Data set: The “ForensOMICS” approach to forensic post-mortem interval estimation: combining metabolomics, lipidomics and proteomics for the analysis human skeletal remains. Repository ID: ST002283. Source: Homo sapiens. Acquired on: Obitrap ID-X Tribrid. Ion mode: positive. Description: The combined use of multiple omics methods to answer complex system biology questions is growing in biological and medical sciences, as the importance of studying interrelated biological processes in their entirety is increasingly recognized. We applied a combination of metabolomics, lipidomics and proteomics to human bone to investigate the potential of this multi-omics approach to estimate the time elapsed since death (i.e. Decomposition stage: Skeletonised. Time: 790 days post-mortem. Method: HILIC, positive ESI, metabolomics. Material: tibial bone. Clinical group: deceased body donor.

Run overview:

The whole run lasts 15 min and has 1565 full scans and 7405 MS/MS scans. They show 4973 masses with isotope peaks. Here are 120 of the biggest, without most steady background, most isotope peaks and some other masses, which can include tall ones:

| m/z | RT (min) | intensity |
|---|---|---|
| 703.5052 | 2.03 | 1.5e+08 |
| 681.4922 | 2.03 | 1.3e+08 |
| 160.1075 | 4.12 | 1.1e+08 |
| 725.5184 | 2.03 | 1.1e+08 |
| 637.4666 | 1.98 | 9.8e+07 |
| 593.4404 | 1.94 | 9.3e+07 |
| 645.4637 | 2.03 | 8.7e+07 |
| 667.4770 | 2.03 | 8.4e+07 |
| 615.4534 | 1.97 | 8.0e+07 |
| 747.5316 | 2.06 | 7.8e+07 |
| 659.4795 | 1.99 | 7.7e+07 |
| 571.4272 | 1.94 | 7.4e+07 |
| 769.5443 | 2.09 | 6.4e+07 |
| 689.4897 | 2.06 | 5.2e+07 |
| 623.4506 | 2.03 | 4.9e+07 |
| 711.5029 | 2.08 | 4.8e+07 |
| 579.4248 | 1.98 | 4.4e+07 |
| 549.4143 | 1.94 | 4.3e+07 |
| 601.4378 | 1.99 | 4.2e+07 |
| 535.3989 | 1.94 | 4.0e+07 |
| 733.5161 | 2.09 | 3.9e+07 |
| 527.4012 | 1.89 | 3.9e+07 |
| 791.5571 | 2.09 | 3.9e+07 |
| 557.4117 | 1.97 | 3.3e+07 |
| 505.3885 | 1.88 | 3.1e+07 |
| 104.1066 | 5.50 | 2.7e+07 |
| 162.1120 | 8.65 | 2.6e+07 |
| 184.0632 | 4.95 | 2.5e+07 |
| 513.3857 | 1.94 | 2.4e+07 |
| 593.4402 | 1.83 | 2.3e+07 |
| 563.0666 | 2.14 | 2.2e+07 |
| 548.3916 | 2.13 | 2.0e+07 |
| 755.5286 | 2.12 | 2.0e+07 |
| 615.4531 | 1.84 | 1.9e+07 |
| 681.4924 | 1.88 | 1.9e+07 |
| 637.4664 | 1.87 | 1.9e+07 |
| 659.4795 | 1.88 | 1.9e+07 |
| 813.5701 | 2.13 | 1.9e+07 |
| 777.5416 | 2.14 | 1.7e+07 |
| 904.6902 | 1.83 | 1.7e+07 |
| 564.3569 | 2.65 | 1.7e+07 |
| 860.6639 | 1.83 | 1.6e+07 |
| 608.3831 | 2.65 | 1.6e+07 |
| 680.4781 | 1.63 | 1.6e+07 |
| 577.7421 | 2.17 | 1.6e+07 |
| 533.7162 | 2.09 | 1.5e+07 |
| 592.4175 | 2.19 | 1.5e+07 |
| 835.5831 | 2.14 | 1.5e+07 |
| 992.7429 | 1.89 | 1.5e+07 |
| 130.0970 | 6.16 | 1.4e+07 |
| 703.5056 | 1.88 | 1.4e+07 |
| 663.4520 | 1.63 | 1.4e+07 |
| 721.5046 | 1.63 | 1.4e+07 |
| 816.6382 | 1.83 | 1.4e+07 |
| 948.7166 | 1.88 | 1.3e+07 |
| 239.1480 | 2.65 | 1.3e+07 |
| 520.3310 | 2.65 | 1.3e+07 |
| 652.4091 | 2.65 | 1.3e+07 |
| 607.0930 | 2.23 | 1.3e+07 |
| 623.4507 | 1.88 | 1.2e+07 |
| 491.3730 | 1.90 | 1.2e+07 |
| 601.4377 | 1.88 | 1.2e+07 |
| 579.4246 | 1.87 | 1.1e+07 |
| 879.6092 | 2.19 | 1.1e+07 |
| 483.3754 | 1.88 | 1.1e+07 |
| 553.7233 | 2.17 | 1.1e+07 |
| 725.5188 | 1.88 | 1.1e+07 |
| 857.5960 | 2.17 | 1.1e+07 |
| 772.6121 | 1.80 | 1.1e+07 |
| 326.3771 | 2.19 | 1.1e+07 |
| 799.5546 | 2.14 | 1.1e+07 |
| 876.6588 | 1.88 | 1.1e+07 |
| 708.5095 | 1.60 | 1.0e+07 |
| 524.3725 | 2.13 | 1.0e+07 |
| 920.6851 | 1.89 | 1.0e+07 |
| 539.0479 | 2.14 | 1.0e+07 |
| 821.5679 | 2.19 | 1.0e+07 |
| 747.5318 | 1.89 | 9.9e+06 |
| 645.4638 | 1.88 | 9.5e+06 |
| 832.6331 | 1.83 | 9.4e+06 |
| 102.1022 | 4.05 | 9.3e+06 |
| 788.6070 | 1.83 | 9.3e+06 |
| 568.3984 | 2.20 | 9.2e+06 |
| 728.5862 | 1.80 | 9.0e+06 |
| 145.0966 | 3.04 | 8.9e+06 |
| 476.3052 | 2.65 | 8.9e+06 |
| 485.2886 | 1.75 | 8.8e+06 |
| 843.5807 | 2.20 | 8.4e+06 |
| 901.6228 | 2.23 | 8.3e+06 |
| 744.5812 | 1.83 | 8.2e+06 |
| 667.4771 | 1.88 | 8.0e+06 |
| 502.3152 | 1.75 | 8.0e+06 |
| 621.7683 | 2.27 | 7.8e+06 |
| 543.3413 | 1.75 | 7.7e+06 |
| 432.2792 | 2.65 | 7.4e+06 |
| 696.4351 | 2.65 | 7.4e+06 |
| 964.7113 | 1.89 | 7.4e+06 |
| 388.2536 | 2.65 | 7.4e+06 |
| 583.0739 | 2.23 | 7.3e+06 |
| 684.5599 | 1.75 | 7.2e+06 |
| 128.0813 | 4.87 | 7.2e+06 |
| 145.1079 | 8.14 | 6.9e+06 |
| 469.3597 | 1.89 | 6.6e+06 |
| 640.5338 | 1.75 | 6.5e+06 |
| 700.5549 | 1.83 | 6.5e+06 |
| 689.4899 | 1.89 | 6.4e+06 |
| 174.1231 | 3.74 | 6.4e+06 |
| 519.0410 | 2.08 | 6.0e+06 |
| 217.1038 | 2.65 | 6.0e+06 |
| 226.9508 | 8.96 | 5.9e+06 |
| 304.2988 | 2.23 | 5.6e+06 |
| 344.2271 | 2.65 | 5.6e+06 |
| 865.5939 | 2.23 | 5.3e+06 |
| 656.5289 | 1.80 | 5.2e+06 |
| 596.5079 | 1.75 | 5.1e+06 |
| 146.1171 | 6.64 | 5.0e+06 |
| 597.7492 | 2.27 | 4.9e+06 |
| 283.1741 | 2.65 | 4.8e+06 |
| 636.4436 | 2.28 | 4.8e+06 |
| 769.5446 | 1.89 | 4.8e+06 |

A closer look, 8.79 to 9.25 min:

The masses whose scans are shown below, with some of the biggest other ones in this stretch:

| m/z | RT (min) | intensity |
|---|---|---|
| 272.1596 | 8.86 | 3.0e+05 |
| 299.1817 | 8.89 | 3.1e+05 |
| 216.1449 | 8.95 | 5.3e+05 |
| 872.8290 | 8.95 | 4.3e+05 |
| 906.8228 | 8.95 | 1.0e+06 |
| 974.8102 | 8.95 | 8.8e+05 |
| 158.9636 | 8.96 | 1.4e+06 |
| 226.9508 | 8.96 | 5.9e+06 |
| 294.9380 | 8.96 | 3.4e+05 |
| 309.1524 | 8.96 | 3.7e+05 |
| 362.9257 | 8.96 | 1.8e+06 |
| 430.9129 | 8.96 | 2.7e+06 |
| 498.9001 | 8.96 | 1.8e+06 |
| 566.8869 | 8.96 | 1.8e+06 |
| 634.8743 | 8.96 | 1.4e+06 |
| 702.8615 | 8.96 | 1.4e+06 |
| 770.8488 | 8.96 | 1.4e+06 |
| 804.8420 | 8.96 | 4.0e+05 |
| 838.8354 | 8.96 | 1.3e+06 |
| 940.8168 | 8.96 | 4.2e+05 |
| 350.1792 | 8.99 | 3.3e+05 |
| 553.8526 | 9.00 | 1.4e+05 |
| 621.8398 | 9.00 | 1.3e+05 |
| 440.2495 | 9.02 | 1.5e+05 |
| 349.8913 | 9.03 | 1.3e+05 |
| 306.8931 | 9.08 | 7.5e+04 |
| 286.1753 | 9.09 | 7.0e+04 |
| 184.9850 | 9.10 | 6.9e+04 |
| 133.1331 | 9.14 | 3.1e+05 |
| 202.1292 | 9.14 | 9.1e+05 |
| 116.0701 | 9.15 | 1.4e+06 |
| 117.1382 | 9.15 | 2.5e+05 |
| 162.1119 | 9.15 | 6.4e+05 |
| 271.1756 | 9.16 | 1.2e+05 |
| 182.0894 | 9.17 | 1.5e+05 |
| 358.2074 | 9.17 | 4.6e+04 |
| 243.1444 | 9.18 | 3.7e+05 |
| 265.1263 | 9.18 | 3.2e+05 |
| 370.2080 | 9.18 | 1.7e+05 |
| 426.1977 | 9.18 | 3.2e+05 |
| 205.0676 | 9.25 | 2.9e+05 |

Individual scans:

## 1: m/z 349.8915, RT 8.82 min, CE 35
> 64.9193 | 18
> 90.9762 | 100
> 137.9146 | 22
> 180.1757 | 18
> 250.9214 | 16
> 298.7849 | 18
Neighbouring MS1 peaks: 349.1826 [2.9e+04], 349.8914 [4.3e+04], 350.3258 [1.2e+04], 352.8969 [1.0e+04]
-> Reads as inorganic or metal-containing ion.

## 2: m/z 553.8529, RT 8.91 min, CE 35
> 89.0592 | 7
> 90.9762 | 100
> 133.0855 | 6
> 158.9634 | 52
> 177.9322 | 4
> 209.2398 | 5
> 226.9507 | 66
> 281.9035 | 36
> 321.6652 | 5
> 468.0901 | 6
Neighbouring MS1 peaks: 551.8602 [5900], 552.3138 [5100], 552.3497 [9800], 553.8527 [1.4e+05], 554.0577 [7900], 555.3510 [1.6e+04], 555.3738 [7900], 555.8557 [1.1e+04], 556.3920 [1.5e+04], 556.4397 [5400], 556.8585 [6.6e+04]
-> Reads as inorganic or metal-containing ion.

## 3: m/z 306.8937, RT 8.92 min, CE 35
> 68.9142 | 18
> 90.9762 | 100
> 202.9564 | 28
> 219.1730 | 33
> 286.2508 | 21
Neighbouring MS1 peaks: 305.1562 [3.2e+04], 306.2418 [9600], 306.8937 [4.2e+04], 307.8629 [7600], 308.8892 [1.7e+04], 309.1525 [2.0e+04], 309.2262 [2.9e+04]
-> Reads as inorganic or metal-containing ion.

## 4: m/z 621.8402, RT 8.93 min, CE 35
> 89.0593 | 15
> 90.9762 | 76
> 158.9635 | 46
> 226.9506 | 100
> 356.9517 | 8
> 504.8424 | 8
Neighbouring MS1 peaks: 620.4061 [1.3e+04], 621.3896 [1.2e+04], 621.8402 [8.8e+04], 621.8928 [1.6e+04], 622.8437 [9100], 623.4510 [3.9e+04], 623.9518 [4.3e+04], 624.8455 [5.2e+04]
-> Reads as inorganic or metal-containing ion.

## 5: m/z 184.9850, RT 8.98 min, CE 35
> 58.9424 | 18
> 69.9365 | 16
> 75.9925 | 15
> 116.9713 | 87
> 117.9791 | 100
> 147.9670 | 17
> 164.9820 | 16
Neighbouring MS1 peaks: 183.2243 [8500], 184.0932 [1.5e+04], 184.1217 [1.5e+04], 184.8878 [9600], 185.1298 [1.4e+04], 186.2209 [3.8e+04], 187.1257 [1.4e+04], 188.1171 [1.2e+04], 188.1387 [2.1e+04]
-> Reads as inorganic or metal-containing ion.

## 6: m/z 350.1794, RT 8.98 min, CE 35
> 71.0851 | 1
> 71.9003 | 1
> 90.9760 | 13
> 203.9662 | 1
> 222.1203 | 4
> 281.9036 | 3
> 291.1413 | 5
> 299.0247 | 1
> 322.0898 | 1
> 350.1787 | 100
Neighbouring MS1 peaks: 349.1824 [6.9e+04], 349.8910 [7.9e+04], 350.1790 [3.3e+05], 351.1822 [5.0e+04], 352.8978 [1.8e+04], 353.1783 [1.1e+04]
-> Tentative composition C14H25N5NaO4+. Another ion of the same compound would help confirm this.

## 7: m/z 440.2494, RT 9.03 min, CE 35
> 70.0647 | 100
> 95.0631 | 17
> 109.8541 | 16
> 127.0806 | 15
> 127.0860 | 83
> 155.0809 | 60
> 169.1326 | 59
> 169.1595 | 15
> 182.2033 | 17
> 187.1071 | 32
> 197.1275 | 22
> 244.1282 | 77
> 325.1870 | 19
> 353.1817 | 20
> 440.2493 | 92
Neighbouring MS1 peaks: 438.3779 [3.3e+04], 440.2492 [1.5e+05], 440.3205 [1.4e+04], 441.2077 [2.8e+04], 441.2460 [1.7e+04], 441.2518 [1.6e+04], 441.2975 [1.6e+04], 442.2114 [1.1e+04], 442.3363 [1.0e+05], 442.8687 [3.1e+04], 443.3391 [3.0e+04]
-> Likely formula C20H33N5O6 ([M+H]+, ion C20H34N5O6+). Class: Polypeptides.
Peaks:
  m/z 70.0647 C4H8N+
  m/z 127.0860 C6H11N2O+
  m/z 155.0809 C7H11N2O2+
  m/z 169.1326 C9H17N2O+
  m/z 187.1071 C8H15N2O3+
  m/z 197.1275 C10H17N2O2+
  m/z 244.1282 C10H18N3O4+ loss of C10H16N2O2
  m/z 325.1870 C17H27NO5+•
  m/z 353.1817 C18H27NO6+•
  m/z 440.2493 C20H34N5O6+ (precursor)
Structure candidates for C20H33N5O6 [M+H]+, most likely first:
  CC(NC(=O)C1CCCN1C(=O)CNC(=O)C(NC(=O)C1CCCN1)C(C)C)C(=O)O (in silico), p=0.14
  none of these, p=0.86

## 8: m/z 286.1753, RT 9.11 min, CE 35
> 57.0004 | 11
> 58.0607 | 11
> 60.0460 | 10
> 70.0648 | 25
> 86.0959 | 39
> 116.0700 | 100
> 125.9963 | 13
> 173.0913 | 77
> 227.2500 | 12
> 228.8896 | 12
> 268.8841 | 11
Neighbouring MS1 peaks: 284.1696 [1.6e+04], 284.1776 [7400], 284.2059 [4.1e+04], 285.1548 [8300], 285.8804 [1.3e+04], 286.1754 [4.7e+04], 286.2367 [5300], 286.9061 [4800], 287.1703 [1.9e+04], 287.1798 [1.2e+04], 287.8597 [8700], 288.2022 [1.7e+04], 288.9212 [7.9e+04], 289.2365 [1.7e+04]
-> Likely formula C13H23N3O4 ([M+H]+, ion C13H24N3O4+).
Peaks:
  m/z 70.0648 C4H8N+
  m/z 86.0959 C5H12N+
  m/z 116.0700 C5H10NO2+ loss of C8H14N2O2
  m/z 173.0913 C7H13N2O3+ loss of C6H11NO
Structure candidates for C13H23N3O4 [M+H]+, most likely first:
  CC(C)CC(N)C(=O)NCC(=O)N1CCCC1C(=O)O, p=0.13
  Ile-Gly-Pro, CCC(C)C(N)C(=O)NCC(=O)N1CCCC1C(=O)O, p=0.09
  none of these, p=0.78

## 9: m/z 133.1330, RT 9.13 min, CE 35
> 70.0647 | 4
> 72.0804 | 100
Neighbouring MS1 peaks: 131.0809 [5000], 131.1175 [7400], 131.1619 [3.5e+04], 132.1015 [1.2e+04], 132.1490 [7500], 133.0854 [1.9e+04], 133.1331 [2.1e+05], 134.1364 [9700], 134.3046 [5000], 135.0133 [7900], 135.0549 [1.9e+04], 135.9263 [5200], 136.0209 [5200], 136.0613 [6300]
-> The ion is C6H17N2O+.
Peaks:
  m/z 70.0647 C4H8N+
  m/z 72.0804 C4H10N+ loss of C2H7NO

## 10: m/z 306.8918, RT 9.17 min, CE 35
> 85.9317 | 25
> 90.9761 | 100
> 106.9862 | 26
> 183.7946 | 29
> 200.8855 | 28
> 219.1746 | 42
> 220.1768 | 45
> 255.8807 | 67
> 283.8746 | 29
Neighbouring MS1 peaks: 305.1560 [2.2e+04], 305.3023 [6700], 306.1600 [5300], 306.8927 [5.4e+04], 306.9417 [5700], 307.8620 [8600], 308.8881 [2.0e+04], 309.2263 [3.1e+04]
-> Reads as inorganic or metal-containing ion. This scan alone may not settle the call.

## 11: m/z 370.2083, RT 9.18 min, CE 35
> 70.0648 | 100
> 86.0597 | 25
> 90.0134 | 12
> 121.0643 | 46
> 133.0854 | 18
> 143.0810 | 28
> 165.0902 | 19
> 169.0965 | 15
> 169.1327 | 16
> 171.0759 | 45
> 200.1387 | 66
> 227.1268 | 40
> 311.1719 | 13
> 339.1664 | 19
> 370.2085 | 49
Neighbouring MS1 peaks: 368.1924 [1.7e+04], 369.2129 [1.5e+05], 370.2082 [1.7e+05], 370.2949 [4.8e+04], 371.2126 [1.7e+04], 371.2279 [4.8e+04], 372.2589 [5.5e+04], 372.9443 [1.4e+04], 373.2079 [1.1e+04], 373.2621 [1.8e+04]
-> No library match. No formula scored well. Neutral losses: CH5N to 339.1664.

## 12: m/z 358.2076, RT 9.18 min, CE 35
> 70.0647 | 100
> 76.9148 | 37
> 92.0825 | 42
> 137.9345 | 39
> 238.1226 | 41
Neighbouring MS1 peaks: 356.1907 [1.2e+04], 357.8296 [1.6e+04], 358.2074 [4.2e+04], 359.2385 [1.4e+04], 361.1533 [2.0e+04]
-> The ion is C15H28N5O5+. Another ion of the same compound would help confirm this.

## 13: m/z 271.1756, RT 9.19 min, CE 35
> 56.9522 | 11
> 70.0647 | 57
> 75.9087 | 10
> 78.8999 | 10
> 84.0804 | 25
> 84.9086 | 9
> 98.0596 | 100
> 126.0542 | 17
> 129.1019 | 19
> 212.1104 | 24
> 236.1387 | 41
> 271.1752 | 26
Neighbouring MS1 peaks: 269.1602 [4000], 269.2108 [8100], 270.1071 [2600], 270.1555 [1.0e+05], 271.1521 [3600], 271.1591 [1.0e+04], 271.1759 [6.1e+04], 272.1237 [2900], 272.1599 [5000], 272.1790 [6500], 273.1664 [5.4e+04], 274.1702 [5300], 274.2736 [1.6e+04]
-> Likely formula C12H22N4O3 ([M+H]+, ion C12H23N4O3+).
Peaks:
  m/z 70.0647 C4H8N+
  m/z 84.0804 C5H10N+ loss of C7H13N3O3
  m/z 98.0596 C5H8NO+ loss of C7H15N3O2
  m/z 126.0542 C6H8NO2+ loss of C6H15N3O
  m/z 129.1019 C6H13N2O+ loss of C6H10N2O2
  m/z 236.1387 C12H18N3O2+ loss of H2O + NH3
  m/z 271.1752 C12H23N4O3+ (precursor)
Structure candidates for C12H22N4O3 [M+H]+, most likely first:
  NCCCCC(NC(=O)C1CCCN1C=O)C(N)=O (in silico), p=0.20
  none of these, p=0.80

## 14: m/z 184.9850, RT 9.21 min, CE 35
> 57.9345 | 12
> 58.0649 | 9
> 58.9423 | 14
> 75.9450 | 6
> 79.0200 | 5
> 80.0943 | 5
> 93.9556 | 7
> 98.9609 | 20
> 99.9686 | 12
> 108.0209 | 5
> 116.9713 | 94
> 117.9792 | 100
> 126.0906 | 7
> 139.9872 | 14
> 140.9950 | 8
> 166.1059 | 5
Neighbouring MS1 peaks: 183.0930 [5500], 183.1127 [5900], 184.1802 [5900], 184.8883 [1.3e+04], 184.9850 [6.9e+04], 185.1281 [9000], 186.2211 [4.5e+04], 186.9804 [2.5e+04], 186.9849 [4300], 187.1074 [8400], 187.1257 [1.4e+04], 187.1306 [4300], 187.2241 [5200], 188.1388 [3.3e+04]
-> Reads as inorganic or metal-containing ion.

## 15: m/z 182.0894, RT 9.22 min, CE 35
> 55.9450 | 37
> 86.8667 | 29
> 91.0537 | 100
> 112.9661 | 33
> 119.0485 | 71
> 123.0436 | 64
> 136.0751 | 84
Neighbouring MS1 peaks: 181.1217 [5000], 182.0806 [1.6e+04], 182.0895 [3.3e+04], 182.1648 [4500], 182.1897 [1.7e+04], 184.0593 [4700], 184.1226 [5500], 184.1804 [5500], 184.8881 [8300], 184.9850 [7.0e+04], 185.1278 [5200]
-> The ion is C6H13N3NaO2+. Another ion of the same compound would help confirm this. Much of the strong signal is not assigned to this ion. The spectrum may be mixed.

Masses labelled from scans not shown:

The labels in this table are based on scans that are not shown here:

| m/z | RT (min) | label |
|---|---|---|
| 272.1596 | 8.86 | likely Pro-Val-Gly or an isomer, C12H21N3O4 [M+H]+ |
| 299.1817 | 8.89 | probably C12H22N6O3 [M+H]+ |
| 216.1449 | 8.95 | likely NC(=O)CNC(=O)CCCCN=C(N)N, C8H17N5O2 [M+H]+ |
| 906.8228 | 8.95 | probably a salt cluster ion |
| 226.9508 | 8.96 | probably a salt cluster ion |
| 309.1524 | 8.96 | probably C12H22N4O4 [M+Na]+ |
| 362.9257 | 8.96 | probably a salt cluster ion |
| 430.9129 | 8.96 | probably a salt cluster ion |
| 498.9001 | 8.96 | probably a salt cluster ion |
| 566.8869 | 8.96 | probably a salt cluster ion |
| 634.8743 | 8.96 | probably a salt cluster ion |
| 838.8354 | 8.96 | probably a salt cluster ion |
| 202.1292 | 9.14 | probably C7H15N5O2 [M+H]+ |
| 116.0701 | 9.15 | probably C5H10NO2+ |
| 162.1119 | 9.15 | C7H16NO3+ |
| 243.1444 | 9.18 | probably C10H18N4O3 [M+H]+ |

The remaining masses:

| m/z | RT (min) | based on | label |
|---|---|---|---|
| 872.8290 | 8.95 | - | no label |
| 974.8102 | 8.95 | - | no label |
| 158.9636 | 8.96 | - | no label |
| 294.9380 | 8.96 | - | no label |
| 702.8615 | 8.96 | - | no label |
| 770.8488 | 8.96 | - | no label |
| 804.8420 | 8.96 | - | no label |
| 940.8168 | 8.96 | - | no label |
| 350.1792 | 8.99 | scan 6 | tentatively C14H25N5NaO4+ |
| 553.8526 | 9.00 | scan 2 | probably an inorganic or metal-containing ion |
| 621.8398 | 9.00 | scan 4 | probably an inorganic or metal-containing ion |
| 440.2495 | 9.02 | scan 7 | probably C20H33N5O6 [M+H]+ |
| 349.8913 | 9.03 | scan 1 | probably an inorganic or metal-containing ion |
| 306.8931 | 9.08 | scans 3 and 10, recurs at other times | probably an inorganic or metal-containing ion (perhaps background, or a peak's tail) |
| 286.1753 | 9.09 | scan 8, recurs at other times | probably C13H23N3O4 [M+H]+ (perhaps background, or a peak's tail) |
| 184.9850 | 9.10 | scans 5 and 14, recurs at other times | probably an inorganic or metal-containing ion (perhaps background, or a peak's tail) |
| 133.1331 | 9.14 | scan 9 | C6H17N2O+ |
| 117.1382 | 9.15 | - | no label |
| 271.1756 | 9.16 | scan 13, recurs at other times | probably C12H22N4O3 [M+H]+ (perhaps background, or a peak's tail) |
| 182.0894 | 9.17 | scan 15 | probably C6H13N3NaO2+ (the spectrum may be mixed) |
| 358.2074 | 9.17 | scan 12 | probably C15H28N5O5+ |
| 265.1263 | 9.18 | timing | probably [M+Na]+ of the molecule that gives 243.1444 (C10H18N4O3) |
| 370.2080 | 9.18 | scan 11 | no label |
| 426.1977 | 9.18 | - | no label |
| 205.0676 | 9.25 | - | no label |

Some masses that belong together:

- At 9.18 min, 2 masses probably come from one molecule, C10H18N4O3: 243.1444 [M+H]+ and 265.1263 [M+Na]+.